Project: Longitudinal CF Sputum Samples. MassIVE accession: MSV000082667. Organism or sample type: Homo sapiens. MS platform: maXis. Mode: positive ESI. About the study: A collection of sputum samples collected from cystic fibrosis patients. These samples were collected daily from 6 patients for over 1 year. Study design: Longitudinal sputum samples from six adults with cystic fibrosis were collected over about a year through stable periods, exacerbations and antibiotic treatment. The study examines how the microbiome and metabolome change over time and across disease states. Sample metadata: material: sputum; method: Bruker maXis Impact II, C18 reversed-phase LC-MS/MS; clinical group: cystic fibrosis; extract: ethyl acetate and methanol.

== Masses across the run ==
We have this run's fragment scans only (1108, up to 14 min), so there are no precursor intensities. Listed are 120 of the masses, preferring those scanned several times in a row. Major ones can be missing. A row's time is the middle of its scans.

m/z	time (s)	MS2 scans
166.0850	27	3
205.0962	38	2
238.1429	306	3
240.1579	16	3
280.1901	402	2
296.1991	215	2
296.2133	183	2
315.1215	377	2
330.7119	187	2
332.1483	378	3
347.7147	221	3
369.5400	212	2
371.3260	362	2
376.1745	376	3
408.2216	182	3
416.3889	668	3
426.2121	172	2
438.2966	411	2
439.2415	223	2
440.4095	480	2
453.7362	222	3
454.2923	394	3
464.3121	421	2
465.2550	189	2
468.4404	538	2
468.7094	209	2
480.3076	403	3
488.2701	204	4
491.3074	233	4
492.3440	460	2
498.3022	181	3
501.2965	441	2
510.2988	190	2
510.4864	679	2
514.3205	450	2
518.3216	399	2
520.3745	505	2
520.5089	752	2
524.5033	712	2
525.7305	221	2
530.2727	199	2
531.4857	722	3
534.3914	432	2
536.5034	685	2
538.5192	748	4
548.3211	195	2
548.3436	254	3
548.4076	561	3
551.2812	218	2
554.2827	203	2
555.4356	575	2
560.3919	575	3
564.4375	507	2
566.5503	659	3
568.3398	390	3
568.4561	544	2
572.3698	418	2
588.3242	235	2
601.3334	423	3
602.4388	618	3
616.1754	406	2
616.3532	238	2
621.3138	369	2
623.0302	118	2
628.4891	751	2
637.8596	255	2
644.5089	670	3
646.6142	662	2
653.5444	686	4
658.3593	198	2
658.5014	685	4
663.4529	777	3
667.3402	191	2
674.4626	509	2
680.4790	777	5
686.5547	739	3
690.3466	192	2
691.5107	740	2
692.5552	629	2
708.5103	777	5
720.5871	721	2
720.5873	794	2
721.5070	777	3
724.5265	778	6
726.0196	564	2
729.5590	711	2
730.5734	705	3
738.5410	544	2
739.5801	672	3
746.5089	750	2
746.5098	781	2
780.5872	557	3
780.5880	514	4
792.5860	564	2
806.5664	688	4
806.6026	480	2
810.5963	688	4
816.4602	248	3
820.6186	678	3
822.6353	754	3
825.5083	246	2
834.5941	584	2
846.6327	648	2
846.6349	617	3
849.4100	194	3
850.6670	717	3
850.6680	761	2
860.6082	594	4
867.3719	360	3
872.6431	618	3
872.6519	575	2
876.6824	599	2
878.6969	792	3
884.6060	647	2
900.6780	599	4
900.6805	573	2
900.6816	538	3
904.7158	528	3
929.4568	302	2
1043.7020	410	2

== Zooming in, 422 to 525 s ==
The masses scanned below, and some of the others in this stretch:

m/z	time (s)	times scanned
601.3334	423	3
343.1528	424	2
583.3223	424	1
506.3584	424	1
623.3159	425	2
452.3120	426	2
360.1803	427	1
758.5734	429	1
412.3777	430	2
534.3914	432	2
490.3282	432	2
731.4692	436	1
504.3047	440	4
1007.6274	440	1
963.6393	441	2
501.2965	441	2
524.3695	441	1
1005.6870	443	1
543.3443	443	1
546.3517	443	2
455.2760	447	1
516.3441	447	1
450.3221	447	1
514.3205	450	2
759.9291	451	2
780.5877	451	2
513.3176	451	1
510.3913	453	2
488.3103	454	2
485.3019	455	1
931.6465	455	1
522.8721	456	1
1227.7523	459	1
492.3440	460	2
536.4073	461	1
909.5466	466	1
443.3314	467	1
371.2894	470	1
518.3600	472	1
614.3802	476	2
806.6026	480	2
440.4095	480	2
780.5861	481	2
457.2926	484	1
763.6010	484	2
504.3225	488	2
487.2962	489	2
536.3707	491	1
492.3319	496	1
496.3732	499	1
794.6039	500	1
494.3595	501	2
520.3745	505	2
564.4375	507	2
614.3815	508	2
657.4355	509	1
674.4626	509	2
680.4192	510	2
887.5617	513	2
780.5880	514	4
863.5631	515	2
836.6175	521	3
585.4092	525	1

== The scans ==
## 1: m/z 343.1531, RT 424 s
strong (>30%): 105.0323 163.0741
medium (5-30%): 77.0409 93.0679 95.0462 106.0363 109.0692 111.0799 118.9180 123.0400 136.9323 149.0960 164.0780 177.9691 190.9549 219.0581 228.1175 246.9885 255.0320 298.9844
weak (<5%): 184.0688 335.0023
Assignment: Tentatively Di(propylene glycol) dibenzoate, CC(COCC(C)OC(=O)c1ccccc1)OC(=O)c1ccccc1 (C20H22O5, [M+H]+). Confidence 0.68.
Assigned peaks:
- 163.0741 = C10H11O2+
- 149.0960 = C10H13O+
- 111.0799 = C7H11O+
- 105.0323 = C7H5O+
Chance of each structure for C20H22O5 [M+H]+:
- 0.68 Di(propylene glycol) dibenzoate, CC(COCC(C)OC(=O)c1ccccc1)OC(=O)c1ccccc1
- 0.13 2-(2-benzoyloxypropoxy)propyl benzoate, CC(COC(=O)c1ccccc1)OCC(C)OC(=O)c1ccccc1
- 0.03 3-(3-benzoyloxypropoxy)propyl benzoate, O=C(OCCCOCCCOC(=O)c1ccccc1)c1ccccc1
- 0.03 2-(1-benzoyloxypropan-2-yloxy)propyl benzoate, CC(COC(=O)c1ccccc1)OC(C)COC(=O)c1ccccc1
- 0.03 3-(2-benzoyloxypropoxy)propyl benzoate, CC(COCCCOC(=O)c1ccccc1)OC(=O)c1ccccc1
- 0.10 none of these

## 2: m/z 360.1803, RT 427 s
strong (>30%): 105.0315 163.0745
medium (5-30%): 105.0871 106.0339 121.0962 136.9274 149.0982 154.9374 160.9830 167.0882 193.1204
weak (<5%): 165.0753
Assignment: Comes out with scan 1, and the two masses fit one molecule, C20H22O5, as [M+H]+ there and [M+NH4]+ here. The ion is then C20H26NO5+.

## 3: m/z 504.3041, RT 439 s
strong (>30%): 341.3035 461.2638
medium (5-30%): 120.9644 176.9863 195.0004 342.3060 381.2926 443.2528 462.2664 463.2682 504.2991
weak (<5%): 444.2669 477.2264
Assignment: Ion formula C23H48NNaO7P+; adduct and structure open. A better scan would help confirm this.

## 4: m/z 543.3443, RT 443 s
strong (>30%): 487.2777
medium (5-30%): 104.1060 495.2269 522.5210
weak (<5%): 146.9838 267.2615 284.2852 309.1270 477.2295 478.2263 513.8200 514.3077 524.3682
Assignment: Mass differences fit C4H8 to 487.2777. Fragments with one fitting formula: 104.1060 C5H14NO+. No confident formula. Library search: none.

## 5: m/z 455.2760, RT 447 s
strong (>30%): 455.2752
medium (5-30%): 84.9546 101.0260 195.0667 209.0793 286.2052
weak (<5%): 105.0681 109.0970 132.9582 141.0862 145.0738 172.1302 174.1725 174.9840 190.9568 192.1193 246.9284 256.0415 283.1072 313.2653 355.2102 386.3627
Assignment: Ion formula probably C26H40NaO5+. Another ion of the same compound would help confirm this.

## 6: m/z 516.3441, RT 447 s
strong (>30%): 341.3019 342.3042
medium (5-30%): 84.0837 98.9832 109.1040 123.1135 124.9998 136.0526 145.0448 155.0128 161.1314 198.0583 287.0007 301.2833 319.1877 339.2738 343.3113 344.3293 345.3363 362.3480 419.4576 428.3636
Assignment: Ion formula probably C27H51NO6P+. Confidence 0.58.
Assigned peaks:
- 344.3293 = C24H42N+
- 341.3019 = C21H41O3+
- 161.1314 = C12H17+
- 124.9998 = C2H6O4P+
- 98.9832 = H4O4P+

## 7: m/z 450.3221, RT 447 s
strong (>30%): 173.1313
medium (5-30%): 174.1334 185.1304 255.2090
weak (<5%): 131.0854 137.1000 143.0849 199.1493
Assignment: Ion formula probably C26H44NO5+. A better scan would help confirm this. Confidence 0.80.
Assigned peaks:
- 255.2090 = C19H27+
- 185.1304 = C14H17+
- 173.1313 = C13H17+
- 143.0849 = C11H11+
- 131.0854 = C10H11+

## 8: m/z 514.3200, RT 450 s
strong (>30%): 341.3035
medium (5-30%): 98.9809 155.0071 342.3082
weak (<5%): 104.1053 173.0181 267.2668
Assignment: Tentatively the lipid LPG 18:0 (C24H49O9P, [M+H]+). What was isolated is the M+1 isotope of that ion. Confidence 0.56.

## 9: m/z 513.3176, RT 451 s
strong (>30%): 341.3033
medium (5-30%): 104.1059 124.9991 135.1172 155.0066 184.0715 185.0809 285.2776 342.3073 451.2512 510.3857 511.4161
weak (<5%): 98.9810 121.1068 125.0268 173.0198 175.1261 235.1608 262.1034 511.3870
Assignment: Tentatively the lipid LPG 18:0 (C24H49O9P, [M+H]+). Confidence 0.60.
Assigned peaks:
- 341.3033 = C21H41O3+
- 285.2776 = C18H37O2+
- 173.0198 = C3H10O6P+
- 124.9991 = C2H6O4P+

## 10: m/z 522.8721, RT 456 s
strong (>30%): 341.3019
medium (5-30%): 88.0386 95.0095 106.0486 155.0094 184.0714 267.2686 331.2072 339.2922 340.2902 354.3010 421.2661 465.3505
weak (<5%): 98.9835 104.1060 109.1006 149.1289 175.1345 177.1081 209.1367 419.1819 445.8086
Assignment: Fragments with one fitting formula: 106.0486 C3H8NO3+, 88.0386 C3H6NO2+. No confident formula. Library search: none.

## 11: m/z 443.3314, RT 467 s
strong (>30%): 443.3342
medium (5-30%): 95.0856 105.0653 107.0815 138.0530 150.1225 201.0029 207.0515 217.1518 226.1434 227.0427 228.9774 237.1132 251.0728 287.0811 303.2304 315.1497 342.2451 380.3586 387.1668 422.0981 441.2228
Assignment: Fragments with one fitting formula: 150.1225 C5H16N3O2+, 105.0653 C3H9N2O2+, 95.0856 C7H11+. No confident formula. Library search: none.

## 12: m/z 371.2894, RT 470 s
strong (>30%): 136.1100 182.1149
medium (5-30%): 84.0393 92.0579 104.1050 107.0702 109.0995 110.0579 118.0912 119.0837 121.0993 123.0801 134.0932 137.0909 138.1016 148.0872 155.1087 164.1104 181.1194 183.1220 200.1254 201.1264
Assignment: Ion formula C20H39N2O4+; adduct and structure open. Some main peaks are unassigned, so the spectrum may be mixed.

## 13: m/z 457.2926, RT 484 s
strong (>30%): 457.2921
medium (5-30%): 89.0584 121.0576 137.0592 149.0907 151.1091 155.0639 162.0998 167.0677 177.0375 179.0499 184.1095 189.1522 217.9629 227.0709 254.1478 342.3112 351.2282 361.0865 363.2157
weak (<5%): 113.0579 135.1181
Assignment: Ion formula probably C26H42NaO5+. Another ion of the same compound would help confirm this.

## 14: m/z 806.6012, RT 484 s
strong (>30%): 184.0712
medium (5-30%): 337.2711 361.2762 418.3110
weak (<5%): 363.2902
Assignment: Ion formula probably C47H85NO7P+. A better scan would help confirm this. Confidence 0.68.
Assigned peaks:
- 337.2711 = C21H37O3+

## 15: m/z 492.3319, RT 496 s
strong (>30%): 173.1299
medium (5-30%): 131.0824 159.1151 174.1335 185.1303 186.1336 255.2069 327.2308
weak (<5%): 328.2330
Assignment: Ion formula C28H46NO6+; adduct and structure open. A better scan would help confirm this. Some main peaks are unassigned, so the spectrum may be mixed.

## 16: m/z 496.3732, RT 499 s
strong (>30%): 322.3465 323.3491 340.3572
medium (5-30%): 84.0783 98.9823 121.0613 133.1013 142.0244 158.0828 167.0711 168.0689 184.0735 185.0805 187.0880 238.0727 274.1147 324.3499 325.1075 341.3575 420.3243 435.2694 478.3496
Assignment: Ion formula C25H55NO6P+; adduct and structure open. A better scan would help confirm this.

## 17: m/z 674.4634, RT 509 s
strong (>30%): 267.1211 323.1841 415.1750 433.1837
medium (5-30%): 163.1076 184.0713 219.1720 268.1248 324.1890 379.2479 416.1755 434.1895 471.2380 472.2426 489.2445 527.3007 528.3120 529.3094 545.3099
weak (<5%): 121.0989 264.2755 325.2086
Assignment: Likely CC(C)(C)c1cc(CCC(=O)OCC(CO)(CO)COC(=O)CCc2cc(C(C)(C)C)c(O)c(C(C)(C)C)c2)cc(C(C)(C)C)c1O (C39H60O8, [M+NH4]+). Confidence 0.76.
Assigned peaks:
- 545.3099 = C31H45O8+
- 529.3094 = C31H45O7+
- 489.2445 = C27H37O8+
- 433.1837 = C23H29O8+
- 323.1841 = C18H27O5+
- 267.1211 = C14H19O5+
- 219.1720 = C15H23O+ (piece *Cc1cc(C(C)(C)C)c(O)c(C(C)(C)C)c1)
Chance of each structure for C39H60O8 [M+NH4]+:
- 0.76 CC(C)(C)c1cc(CCC(=O)OCC(CO)(CO)COC(=O)CCc2cc(C(C)(C)C)c(O)c(C(C)(C)C)c2)cc(C(C)(C)C)c1O
- 0.24 none of these

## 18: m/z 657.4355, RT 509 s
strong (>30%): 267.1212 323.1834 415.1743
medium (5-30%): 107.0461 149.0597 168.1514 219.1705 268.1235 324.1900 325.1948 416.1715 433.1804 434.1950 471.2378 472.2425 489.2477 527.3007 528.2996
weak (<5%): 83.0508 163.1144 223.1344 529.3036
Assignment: Comes out with scan 17, and together they fit one molecule, C39H60O8, as [M+NH4]+ there and [M+H]+ here. Tentatively CC(C)(C)c1cc(CCC(=O)OCC(CO)(CO)COC(=O)CCc2cc(C(C)(C)C)c(O)c(C(C)(C)C)c2)cc(C(C)(C)C)c1O (C39H60O8, [M+H]+). Confidence 0.62. Class: Benzene and substituted derivatives.
Assigned peaks:
- 489.2477 = C27H37O8+
- 433.1804 = C23H29O8+
- 415.1743 = C23H27O7+
- 324.1900 = C18H28O5+•
- 323.1834 = C18H27O5+
- 267.1212 = C14H19O5+
Chance of each structure for C39H60O8 [M+H]+:
- 0.62 CC(C)(C)c1cc(CCC(=O)OCC(CO)(CO)COC(=O)CCc2cc(C(C)(C)C)c(O)c(C(C)(C)C)c2)cc(C(C)(C)C)c1O
- 0.07 CC(C)(C)c1cc(CCC(=O)OCC(C)(COC(=O)CCc2cc(C(C)(C)C)c(O)c(C(C)(C)C)c2)C(O)O)cc(C(C)(C)C)c1O
- 0.31 none of these

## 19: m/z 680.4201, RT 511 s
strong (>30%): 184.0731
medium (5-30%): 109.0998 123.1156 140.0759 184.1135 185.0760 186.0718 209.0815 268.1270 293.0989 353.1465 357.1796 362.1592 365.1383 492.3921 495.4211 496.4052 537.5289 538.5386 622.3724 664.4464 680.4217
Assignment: Fragments with one fitting formula: 123.1156 C9H15+, 109.0998 C8H13+. No confident formula. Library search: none.

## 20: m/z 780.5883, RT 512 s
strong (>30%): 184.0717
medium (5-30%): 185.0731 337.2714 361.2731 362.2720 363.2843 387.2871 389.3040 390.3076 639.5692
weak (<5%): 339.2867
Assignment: Ion formula probably C45H83NO7P+. Confidence 0.89.
Assigned peaks:
- 639.5692 = C43H75O3+
- 389.3040 = C25H41O3+
- 387.2871 = C25H39O3+
- 339.2867 = C21H39O3+
- 337.2714 = C21H37O3+

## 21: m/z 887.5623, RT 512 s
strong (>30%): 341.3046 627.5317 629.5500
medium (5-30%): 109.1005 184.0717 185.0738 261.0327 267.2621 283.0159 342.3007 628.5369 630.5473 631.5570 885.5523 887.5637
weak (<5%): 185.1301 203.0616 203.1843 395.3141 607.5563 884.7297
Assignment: Tentatively the lipid PI 38:4 (C47H83O13P, [M+H]+). Confidence 0.53.
Assigned peaks:
- 887.5637 = C47H84O13P+ precursor
- 627.5317 = C41H71O4+
- 395.3141 = C24H43O4+
- 341.3046 = C21H41O3+
- 109.1005 = C8H13+

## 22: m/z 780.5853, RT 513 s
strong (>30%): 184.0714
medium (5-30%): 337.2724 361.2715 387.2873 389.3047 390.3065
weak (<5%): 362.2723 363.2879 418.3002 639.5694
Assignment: Ion formula probably C45H83NO7P+. Confidence 0.89.
Assigned peaks:
- 639.5694 = C43H75O3+
- 387.2873 = C25H39O3+
- 363.2879 = C23H39O3+
- 361.2715 = C23H37O3+
- 337.2724 = C21H37O3+

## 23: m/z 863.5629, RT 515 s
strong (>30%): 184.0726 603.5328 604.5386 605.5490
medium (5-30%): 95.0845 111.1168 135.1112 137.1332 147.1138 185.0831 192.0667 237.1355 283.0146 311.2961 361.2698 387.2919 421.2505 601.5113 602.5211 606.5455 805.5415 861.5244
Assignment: Fragments with one fitting formula: 135.1112 C5H15N2O2+, 111.1168 C8H15+, 95.0845 C7H11+. No confident formula. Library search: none.

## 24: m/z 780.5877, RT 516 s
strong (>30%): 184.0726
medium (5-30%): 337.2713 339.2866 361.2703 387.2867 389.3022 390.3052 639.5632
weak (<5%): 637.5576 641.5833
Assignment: Ion formula probably C45H83NO7P+. Confidence 0.89. Class: Glycerophospholipids.
Assigned peaks:
- 641.5833 = C43H77O3+
- 639.5632 = C43H75O3+
- 389.3022 = C25H41O3+
- 387.2867 = C25H39O3+
- 361.2703 = C23H37O3+
- 339.2866 = C21H39O3+
- 337.2713 = C21H37O3+

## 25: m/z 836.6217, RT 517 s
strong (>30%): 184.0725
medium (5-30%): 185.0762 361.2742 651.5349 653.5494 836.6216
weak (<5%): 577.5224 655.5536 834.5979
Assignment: Ion formula probably C47H92KNO6P+. Another ion of the same compound would help confirm this. Confidence 0.67.

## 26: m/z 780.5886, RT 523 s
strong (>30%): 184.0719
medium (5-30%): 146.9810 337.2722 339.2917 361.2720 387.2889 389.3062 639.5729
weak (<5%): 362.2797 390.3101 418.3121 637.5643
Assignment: Ion formula probably C45H83NO7P+. Confidence 0.89. Class: Glycerophospholipids.
Assigned peaks:
- 637.5643 = C40H78O3P+
- 389.3062 = C28H39N+•
- 361.2720 = C23H37O3+
- 337.2722 = C21H37O3+

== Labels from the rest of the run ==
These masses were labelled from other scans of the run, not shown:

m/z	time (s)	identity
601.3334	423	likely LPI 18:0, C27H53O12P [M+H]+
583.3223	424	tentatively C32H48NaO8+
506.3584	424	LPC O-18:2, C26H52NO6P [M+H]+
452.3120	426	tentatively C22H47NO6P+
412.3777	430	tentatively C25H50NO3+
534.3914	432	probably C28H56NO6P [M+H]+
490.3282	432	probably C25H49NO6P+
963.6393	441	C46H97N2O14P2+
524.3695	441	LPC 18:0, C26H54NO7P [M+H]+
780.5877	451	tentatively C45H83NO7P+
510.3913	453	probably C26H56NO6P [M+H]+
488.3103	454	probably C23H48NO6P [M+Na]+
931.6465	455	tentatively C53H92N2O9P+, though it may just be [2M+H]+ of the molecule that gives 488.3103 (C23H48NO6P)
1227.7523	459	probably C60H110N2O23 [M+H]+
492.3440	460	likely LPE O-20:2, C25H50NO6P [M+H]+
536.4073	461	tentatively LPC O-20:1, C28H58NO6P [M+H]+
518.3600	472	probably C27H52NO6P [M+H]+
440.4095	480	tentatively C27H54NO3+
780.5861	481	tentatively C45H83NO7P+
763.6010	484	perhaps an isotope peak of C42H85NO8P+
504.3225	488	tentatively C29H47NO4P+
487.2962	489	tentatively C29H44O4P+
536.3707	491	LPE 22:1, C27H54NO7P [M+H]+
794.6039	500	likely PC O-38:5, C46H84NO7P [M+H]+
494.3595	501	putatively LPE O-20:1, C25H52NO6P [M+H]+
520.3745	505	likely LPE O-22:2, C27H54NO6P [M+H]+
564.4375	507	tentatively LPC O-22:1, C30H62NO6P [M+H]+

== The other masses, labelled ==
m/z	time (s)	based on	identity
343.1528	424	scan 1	tentatively Di(propylene glycol) dibenzoate, C20H22O5 [M+H]+, usually a lab contaminant
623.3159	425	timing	probably [M+Na]+ of the molecule that gives 601.3334 (likely LPI 18:0)
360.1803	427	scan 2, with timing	probably [M+NH4]+ of the molecule that gives 343.1528 (tentatively Di(propylene glycol) dibenzoate), usually a lab contaminant
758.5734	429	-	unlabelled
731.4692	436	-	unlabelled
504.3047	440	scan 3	probably C23H48NNaO7P+
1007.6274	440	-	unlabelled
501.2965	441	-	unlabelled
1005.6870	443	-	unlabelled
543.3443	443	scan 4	unlabelled
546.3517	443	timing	probably [M+Na]+ of the molecule that gives 524.3695 (LPC 18:0)
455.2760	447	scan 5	tentatively C26H40NaO5+
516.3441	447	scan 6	tentatively C27H51NO6P+
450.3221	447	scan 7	tentatively C26H44NO5+
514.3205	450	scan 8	perhaps an isotope peak of C24H50O9P+
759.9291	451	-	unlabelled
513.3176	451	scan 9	tentatively LPG 18:0, C24H49O9P [M+H]+
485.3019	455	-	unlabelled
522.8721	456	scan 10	unlabelled
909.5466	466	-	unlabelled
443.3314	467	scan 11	unlabelled
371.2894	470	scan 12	probably C20H39N2O4+ (the spectrum may be mixed)
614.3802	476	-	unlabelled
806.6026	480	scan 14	tentatively C47H85NO7P+
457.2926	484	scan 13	tentatively C26H42NaO5+
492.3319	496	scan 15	probably C28H46NO6+ (the spectrum may be mixed)
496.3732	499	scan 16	probably C25H55NO6P+
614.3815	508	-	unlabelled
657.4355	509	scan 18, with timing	probably [M+H]+ of the molecule that gives 674.4626 (C39H60O8), usually a lab contaminant
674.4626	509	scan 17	likely CC(C)(C)c1cc(CCC(=O)OCC(CO)(CO)COC(=O)CCc2cc(C(C)(C)C)c(O)c(C(C)(C)C)c2)cc(C(C)(C)C)c1O, C39H60O8 [M+NH4]+, usually a lab contaminant
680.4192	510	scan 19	unlabelled
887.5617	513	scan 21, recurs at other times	tentatively PI 38:4, C47H83O13P [M+H]+ (perhaps background, or a peak's tail)
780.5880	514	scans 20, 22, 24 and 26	tentatively C45H83NO7P+
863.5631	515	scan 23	unlabelled
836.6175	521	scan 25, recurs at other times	tentatively C47H92KNO6P+ (perhaps background, or a peak's tail)
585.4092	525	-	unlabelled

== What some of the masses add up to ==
- At 423 s, 2 masses probably come from one molecule, likely LPI 18:0 (C27H53O12P): 601.3334 [M+H]+ and 623.3159 [M+Na]+.
- At 424 s, 2 masses probably come from one molecule, tentatively Di(propylene glycol) dibenzoate (C20H22O5), usually a lab contaminant: 343.1528 [M+H]+ and 360.1803 [M+NH4]+.
- At 441 s, 2 masses probably come from one molecule, LPC 18:0 (C26H54NO7P): 524.3695 [M+H]+ and 546.3517 [M+Na]+.
- At 509 s, 2 masses probably come from one molecule, likely CC(C)(C)c1cc(CCC(=O)OCC(CO)(CO)COC(=O)CCc2cc(C(C)(C)C)c(O)c(C(C)(C)C)c2)cc(C(C)(C)C)c1O (C39H60O8), usually a lab contaminant: 674.4626 [M+NH4]+ and 657.4355 [M+H]+.